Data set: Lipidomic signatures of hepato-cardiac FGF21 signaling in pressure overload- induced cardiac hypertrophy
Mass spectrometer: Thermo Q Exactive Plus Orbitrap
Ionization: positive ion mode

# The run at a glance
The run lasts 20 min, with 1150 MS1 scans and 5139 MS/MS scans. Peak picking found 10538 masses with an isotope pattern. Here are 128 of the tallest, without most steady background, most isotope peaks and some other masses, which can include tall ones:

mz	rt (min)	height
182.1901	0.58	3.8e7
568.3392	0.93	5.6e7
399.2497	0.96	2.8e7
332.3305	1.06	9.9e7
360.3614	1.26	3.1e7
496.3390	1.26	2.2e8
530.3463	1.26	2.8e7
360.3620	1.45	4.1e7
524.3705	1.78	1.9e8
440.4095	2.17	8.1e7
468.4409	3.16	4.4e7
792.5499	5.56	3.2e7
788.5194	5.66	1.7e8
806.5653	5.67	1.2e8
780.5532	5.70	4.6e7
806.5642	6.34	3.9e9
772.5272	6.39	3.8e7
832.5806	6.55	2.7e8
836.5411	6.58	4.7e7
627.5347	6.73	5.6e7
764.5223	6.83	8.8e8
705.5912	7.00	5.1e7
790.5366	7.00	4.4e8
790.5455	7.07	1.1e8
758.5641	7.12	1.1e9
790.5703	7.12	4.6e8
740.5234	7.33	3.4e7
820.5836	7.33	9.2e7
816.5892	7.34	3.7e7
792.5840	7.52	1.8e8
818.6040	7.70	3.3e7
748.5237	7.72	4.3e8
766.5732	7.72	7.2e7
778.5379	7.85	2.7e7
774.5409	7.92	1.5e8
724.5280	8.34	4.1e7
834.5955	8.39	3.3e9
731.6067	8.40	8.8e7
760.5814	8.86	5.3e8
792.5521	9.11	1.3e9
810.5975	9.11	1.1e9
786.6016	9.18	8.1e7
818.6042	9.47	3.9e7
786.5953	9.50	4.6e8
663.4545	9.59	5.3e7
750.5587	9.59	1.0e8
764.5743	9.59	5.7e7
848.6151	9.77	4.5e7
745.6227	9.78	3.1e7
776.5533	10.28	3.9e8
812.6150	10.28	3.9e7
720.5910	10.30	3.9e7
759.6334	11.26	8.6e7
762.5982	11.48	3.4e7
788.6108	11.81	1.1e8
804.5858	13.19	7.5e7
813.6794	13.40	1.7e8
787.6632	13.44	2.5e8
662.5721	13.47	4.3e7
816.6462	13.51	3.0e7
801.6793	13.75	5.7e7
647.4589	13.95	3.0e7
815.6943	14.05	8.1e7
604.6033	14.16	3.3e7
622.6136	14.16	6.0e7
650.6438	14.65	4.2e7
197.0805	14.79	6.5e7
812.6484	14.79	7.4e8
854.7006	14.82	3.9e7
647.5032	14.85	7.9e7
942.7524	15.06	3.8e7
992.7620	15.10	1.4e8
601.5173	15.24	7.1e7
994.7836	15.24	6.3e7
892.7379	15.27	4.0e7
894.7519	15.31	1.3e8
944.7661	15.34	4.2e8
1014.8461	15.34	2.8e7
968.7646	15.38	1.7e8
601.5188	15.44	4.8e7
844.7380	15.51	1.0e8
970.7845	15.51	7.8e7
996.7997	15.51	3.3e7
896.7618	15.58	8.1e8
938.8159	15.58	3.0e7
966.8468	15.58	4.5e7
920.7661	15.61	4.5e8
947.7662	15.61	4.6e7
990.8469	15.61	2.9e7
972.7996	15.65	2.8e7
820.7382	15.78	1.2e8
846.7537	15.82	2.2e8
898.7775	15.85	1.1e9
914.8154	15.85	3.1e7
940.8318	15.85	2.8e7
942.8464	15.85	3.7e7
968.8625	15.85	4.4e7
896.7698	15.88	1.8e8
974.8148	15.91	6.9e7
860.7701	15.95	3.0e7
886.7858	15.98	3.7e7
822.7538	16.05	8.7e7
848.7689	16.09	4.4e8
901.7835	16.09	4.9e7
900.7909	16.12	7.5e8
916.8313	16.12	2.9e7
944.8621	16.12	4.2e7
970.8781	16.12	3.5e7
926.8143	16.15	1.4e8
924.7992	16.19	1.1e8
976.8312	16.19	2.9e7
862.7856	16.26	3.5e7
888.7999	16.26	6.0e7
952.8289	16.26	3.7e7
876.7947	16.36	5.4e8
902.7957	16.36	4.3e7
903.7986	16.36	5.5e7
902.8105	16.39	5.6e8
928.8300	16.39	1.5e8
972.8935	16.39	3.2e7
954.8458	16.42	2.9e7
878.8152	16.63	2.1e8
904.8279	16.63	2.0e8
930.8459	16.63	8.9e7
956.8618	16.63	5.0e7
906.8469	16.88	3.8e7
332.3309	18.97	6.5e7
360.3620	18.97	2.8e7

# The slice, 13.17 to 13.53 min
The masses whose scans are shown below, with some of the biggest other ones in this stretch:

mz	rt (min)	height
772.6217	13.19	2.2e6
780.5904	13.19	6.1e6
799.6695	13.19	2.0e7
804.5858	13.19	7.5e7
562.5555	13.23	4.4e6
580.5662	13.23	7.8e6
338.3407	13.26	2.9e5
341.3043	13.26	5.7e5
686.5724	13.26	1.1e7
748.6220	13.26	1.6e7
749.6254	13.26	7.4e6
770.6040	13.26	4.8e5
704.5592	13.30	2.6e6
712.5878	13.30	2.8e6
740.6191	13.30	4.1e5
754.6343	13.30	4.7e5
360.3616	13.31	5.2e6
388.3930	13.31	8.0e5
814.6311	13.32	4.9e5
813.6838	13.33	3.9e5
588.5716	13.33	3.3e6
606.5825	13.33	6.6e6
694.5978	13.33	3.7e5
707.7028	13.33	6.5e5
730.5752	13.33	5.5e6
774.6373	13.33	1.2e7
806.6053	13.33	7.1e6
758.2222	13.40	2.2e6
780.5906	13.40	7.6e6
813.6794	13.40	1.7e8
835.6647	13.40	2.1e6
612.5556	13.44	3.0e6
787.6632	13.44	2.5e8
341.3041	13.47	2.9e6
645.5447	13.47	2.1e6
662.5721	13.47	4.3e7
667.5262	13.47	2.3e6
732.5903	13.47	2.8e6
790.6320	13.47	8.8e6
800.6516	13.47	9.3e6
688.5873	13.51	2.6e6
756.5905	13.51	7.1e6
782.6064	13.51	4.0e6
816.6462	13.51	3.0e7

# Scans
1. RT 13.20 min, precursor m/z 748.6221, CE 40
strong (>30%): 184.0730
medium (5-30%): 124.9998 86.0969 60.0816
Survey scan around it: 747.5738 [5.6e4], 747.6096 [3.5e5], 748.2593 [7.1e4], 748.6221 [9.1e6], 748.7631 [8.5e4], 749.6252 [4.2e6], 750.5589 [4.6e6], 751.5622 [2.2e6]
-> [M+H]+ of PC O-34:0, C42H86NO7P (rule-based lipid annotation). Sum composition; the individual chains are not resolved.
Fragment ions: 60.0816 C3H10N+; 86.0969 C5H12N+; 124.9998 C2H6O4P+; 184.0730 C5H15NO4P+

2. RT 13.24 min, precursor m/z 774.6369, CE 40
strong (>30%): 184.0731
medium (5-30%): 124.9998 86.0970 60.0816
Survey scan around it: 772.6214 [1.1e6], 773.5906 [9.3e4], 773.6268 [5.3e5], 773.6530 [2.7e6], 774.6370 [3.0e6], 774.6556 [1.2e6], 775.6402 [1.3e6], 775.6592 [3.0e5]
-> Level 3: PC O-36:1 | C44H88NO7P | [M+H]+. Sum composition; the individual chains are not resolved.
Fragment ions: 60.0816 C3H10N+; 86.0970 C5H12N+; 124.9998 C2H6O4P+; 184.0731 C5H15NO4P+

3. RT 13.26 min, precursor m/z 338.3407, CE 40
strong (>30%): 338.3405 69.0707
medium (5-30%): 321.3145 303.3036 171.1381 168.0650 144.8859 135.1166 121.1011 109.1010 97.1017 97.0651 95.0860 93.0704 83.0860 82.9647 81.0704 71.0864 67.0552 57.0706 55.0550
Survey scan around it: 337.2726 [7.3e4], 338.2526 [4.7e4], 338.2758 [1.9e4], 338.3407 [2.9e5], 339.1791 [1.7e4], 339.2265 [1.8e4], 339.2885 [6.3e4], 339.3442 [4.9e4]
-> Composition C22H44NO+; not identified further.
Fragment ions: 55.0550 C4H7+; 57.0706 C4H9+; 67.0552 C5H7+; 69.0707 C5H9+; 71.0864 C5H11+; 81.0704 C6H9+; 83.0860 C6H11+; 93.0704 C7H9+; 95.0860 C7H11+; 97.0651 C6H9O+; 97.1017 C7H13+; 109.1010 C8H13+; 121.1011 C9H13+; 135.1166 C10H15+; 321.3145 C22H41O+; 338.3405 C22H44NO+ precursor

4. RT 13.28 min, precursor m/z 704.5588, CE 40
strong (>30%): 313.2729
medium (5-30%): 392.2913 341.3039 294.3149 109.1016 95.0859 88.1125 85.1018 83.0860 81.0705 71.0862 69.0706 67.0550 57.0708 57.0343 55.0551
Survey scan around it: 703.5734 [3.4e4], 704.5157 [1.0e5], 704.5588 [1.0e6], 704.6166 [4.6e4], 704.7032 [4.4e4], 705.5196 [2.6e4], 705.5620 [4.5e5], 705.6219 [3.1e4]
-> Lipid PE O-34:1 (C39H78NO7P, [M+H]+); chains and positions are not fixed.
Fragment ions: 55.0551 C4H7+; 57.0343 C3H5O+; 57.0708 C4H9+; 67.0550 C5H7+; 69.0706 C5H9+; 71.0862 C5H11+; 81.0705 C6H9+; 83.0860 C6H11+; 85.1018 C6H13+; 88.1125 C5H14N+; 95.0859 C7H11+; 109.1016 C8H13+; 294.3149 C20H40N+; 313.2729 C19H37O3+; 392.2913 C20H43NO4P+

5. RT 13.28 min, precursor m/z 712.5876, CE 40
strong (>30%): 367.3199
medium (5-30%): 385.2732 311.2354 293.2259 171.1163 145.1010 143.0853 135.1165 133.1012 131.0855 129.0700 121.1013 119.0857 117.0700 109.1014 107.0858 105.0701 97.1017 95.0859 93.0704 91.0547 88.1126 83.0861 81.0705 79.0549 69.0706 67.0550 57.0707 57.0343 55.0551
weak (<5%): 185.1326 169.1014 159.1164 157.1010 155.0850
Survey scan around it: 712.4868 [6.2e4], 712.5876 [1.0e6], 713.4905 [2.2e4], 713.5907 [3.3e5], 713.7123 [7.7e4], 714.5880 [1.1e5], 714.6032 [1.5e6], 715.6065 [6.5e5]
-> Lipid: DG 20:1_22:6 (C45H74O5, [M+NH4]+).
Fragment ions: 55.0551 C4H7+; 57.0343 C3H5O+; 57.0707 C4H9+; 67.0550 C5H7+; 69.0706 C5H9+; 79.0549 C6H7+; 81.0705 C6H9+; 83.0861 C6H11+; 88.1126 C5H14N+; 91.0547 C7H7+; 93.0704 C7H9+; 95.0859 C7H11+; 97.1017 C7H13+; 105.0701 C8H9+; 107.0858 C8H11+; 109.1014 C8H13+; 117.0700 C9H9+; 119.0857 C9H11+; 121.1013 C9H13+; 129.0700 C10H9+; 131.0855 C10H11+; 133.1012 C10H13+; 135.1165 C10H15+; 143.0853 C11H11+; 145.1010 C11H13+; 157.1010 C12H13+; 159.1164 C12H15+; 169.1014 C13H13+; 185.1326 C14H17+; 293.2259 C22H29+; 367.3199 C23H43O3+; 385.2732 C25H37O3+

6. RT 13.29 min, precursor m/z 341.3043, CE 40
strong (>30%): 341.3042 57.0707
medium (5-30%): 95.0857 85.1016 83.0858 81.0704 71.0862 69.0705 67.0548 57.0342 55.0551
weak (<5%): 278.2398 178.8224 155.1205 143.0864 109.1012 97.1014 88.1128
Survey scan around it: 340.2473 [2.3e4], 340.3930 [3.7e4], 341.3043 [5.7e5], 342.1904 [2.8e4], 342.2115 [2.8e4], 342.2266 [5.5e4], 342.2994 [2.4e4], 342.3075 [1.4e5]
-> Composition C21H41O3+; not identified further. Likely class: Glycerolipids. May be an in-source fragment.
Fragment ions: 55.0551 C4H7+; 57.0342 C3H5O+; 57.0707 C4H9+; 67.0548 C5H7+; 69.0705 C5H9+; 71.0862 C5H11+; 81.0704 C6H9+; 83.0858 C6H11+; 85.1016 C6H13+; 95.0857 C7H11+; 97.1014 C7H13+; 109.1012 C8H13+; 341.3042 C21H41O3+ precursor

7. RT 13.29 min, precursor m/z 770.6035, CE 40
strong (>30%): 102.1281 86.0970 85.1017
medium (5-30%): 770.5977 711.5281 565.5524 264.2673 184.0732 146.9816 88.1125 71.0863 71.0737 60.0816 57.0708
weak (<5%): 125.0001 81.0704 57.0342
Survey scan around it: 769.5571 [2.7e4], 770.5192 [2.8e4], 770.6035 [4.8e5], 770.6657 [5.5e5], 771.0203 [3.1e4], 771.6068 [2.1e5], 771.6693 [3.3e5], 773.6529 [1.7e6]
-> A weak lead: PC O-36:3, C44H85NO7P, [M]+. The spectrum may be mixed.
Fragment ions: 57.0342 C3H5O+; 57.0708 C4H9+; 60.0816 C3H10N+; 71.0863 C5H11+; 81.0704 C6H9+; 85.1017 C6H13+; 86.0970 C5H12N+; 88.1125 C5H14N+; 102.1281 C6H16N+; 125.0001 C2H6O4P+; 184.0732 C5H15NO4P+

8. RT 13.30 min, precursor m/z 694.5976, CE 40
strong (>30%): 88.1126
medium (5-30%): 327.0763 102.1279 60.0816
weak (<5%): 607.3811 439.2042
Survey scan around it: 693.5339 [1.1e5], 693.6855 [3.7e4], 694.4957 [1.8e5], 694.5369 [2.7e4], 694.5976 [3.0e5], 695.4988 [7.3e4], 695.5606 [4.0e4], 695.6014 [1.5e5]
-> Small ions: 102.1279 C6H16N+, 88.1126 C5H14N+, 60.0816 C3H10N+. Candidate ion formulas, none certain: C42H80NO6+ 0.83. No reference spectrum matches.

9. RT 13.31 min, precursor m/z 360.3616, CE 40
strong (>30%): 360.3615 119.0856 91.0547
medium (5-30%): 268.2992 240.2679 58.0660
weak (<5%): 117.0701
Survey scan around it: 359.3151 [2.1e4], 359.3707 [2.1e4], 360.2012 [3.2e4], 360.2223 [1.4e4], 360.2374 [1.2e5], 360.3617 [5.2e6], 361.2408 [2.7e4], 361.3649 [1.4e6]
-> Likely formula C25H46N ([M]+, ion C25H46N+). Likely class: Benzene and substituted derivatives.
Fragment ions: 58.0660 C3H8N+; 91.0547 C7H7+; 117.0701 C9H9+; 119.0856 C9H11+; 240.2679 C16H34N+; 268.2992 C18H38N+; 360.3615 C25H46N+ precursor
Possible structures for C25H46N [M]+ (probability): (4-ethylphenyl)methyl-dimethyl-tetradecylazanium, CCCCCCCCCCCCCC[N+](C)(C)Cc1ccc(CC)cc1 (49%); Cetalkonium, CCCCCCCCCCCCCCCC[N+](C)(C)Cc1ccccc1 (13%); other (38%)

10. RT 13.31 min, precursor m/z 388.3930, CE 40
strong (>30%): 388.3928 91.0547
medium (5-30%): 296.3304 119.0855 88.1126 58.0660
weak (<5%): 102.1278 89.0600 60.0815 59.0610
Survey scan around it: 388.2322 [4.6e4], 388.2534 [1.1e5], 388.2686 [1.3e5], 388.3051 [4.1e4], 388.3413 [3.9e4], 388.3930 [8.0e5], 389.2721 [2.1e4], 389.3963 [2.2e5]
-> [M]+ of C27H50N; probably N-Benzyldimethylstearyl ammonium, CCCCCCCCCCCCCCCCCC[N+](C)(C)Cc1ccccc1 or a near isomer.
Fragment ions: 58.0660 C3H8N+; 60.0815 C3H10N+; 88.1126 C5H14N+; 91.0547 C7H7+; 102.1278 C6H16N+; 119.0855 C9H11+; 296.3304 C20H42N+; 388.3928 C27H50N+ precursor

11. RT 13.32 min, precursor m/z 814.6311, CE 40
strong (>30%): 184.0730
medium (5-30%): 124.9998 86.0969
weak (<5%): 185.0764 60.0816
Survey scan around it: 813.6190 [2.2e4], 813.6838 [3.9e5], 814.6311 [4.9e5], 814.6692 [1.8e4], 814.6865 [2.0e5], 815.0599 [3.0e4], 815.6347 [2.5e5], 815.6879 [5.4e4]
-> Fragments are those of a phosphatidylcholine. Mass fits PC 38:2, C46H88NO8P, as [M+H]+. Sum composition; the individual chains are not resolved.
Fragment ions: 60.0816 C3H10N+; 86.0969 C5H12N+; 124.9998 C2H6O4P+; 184.0730 C5H15NO4P+

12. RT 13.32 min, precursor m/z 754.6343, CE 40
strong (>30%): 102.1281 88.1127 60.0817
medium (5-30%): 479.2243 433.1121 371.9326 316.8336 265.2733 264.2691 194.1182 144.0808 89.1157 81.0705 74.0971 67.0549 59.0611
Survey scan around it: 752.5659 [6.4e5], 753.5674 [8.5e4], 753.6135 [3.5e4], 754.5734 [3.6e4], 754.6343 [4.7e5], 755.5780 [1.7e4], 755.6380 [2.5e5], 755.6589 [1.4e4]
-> Candidate ion formulas, none certain: C48H84NO5+ 0.55. If C48H84NO5+: fragments: 264.2691 C18H34N+, 194.1182 C11H16NO2+, 81.0705 C6H9+, 67.0549 C5H7+. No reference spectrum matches.

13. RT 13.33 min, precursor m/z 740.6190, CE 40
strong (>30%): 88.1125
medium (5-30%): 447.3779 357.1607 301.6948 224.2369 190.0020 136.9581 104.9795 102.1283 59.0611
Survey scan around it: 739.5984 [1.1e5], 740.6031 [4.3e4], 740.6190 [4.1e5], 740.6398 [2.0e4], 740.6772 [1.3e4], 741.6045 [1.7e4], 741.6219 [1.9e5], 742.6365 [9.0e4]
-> Small ions: 102.1283 C6H16N+, 88.1125 C5H14N+, 59.0611 C2H7N2+. No formula scored well. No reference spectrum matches.

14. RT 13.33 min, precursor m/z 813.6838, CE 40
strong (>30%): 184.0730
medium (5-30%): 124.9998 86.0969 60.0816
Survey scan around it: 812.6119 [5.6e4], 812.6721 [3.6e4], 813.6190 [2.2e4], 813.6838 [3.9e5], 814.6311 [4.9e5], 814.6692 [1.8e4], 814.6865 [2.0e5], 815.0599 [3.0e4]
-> [M+H]+ of SM 42:2;O2, C47H93N2O6P (rule-based lipid annotation).
Fragment ions: 60.0816 C3H10N+; 86.0969 C5H12N+; 124.9998 C2H6O4P+; 184.0730 C5H15NO4P+

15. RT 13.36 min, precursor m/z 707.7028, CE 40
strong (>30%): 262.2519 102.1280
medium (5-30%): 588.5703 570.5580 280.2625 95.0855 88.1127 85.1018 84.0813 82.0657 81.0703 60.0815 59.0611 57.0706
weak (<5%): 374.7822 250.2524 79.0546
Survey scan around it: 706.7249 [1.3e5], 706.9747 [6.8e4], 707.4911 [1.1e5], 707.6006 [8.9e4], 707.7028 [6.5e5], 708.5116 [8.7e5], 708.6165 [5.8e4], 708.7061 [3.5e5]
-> Small ions: 102.1280 C6H16N+, 95.0855 C7H11+, 88.1127 C5H14N+, 85.1018 C6H13+, 84.0813 C5H10N+, 82.0657 C5H8N+, 81.0703 C6H9+, 60.0815 C3H10N+, 59.0611 C2H7N2+, 57.0706 C4H9+. No formula scored well. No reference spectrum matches.

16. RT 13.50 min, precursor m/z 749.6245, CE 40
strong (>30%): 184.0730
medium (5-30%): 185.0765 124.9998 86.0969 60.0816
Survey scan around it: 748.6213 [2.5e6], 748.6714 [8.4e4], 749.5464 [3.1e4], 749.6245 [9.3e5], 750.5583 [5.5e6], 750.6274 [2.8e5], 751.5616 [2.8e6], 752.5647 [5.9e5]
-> Lipid PC O-34:0 (C42H86NO7P, [M+H]+); chains and positions are not fixed. The selected precursor is its M+1 isotope peak.

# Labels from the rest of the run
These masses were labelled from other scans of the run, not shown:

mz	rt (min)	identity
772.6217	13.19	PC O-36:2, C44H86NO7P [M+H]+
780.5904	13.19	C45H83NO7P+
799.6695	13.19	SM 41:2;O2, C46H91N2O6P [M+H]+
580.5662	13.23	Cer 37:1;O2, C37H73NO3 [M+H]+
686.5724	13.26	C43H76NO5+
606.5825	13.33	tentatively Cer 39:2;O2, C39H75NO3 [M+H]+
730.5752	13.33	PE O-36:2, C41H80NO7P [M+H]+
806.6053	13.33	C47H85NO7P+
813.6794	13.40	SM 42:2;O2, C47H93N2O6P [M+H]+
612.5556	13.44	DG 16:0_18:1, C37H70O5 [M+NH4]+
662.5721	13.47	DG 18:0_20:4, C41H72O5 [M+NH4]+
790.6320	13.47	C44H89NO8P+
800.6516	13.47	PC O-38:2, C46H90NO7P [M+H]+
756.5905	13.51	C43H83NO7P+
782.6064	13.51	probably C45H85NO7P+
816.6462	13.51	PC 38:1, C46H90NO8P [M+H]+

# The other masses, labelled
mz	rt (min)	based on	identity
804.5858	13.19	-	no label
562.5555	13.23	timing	probably [M+H-H2O]+ of the molecule that gives 580.5662 (Cer 37:1;O2)
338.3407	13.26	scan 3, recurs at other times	C22H44NO+ (perhaps background, or a peak's tail)
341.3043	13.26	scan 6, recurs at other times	C21H41O3+ (perhaps background, or a peak's tail)
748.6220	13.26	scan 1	PC O-34:0, C42H86NO7P [M+H]+
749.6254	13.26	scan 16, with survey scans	probably an isotope peak of 748.6220
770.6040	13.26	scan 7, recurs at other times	tentatively PC O-36:3, C44H85NO7P [M]+ (the spectrum may be mixed) (perhaps background, or a peak's tail)
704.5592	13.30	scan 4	PE O-34:1, C39H78NO7P [M+H]+
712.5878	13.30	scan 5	DG 20:1_22:6, C45H74O5 [M+NH4]+
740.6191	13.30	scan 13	no label
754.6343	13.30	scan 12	no label
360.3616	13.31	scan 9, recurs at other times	probably C25H46N [M]+ (perhaps background, or a peak's tail)
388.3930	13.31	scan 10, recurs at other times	likely N-Benzyldimethylstearyl ammonium or an isomer, C27H50N [M]+, usually a lab contaminant (perhaps background, or a peak's tail)
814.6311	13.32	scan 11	PC 38:2, C46H88NO8P [M+H]+
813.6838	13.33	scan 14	SM 42:2;O2, C47H93N2O6P [M+H]+
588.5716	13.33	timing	probably [M+H-H2O]+ of the molecule that gives 606.5825 (tentatively Cer 39:2;O2)
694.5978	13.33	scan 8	no label
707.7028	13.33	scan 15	no label
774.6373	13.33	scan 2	PC O-36:1, C44H88NO7P [M+H]+
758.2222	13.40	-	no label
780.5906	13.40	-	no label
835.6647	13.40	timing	probably [M+Na]+ of the molecule that gives 813.6794 (SM 42:2;O2)
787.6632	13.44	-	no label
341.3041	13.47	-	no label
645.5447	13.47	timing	probably [M+H]+ of the molecule that gives 662.5721 (DG 18:0_20:4)
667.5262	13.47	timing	probably [M+Na]+ of the molecule that gives 662.5721 (DG 18:0_20:4)
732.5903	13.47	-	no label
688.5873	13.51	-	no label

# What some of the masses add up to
- At 13.23 min, 2 masses probably come from one molecule, Cer 37:1;O2 (C37H73NO3): 580.5662 [M+H]+ and 562.5555 [M+H-H2O]+.
- At 13.33 min, 2 masses probably come from one molecule, tentatively Cer 39:2;O2 (C39H75NO3): 606.5825 [M+H]+ and 588.5716 [M+H-H2O]+.
- At 13.40 min, 2 masses probably come from one molecule, SM 42:2;O2 (C47H93N2O6P): 813.6794 [M+H]+ and 835.6647 [M+Na]+.
- At 13.47 min, 3 masses probably come from one molecule, DG 18:0_20:4 (C41H72O5): 662.5721 [M+NH4]+, 645.5447 [M+H]+ and 667.5262 [M+Na]+.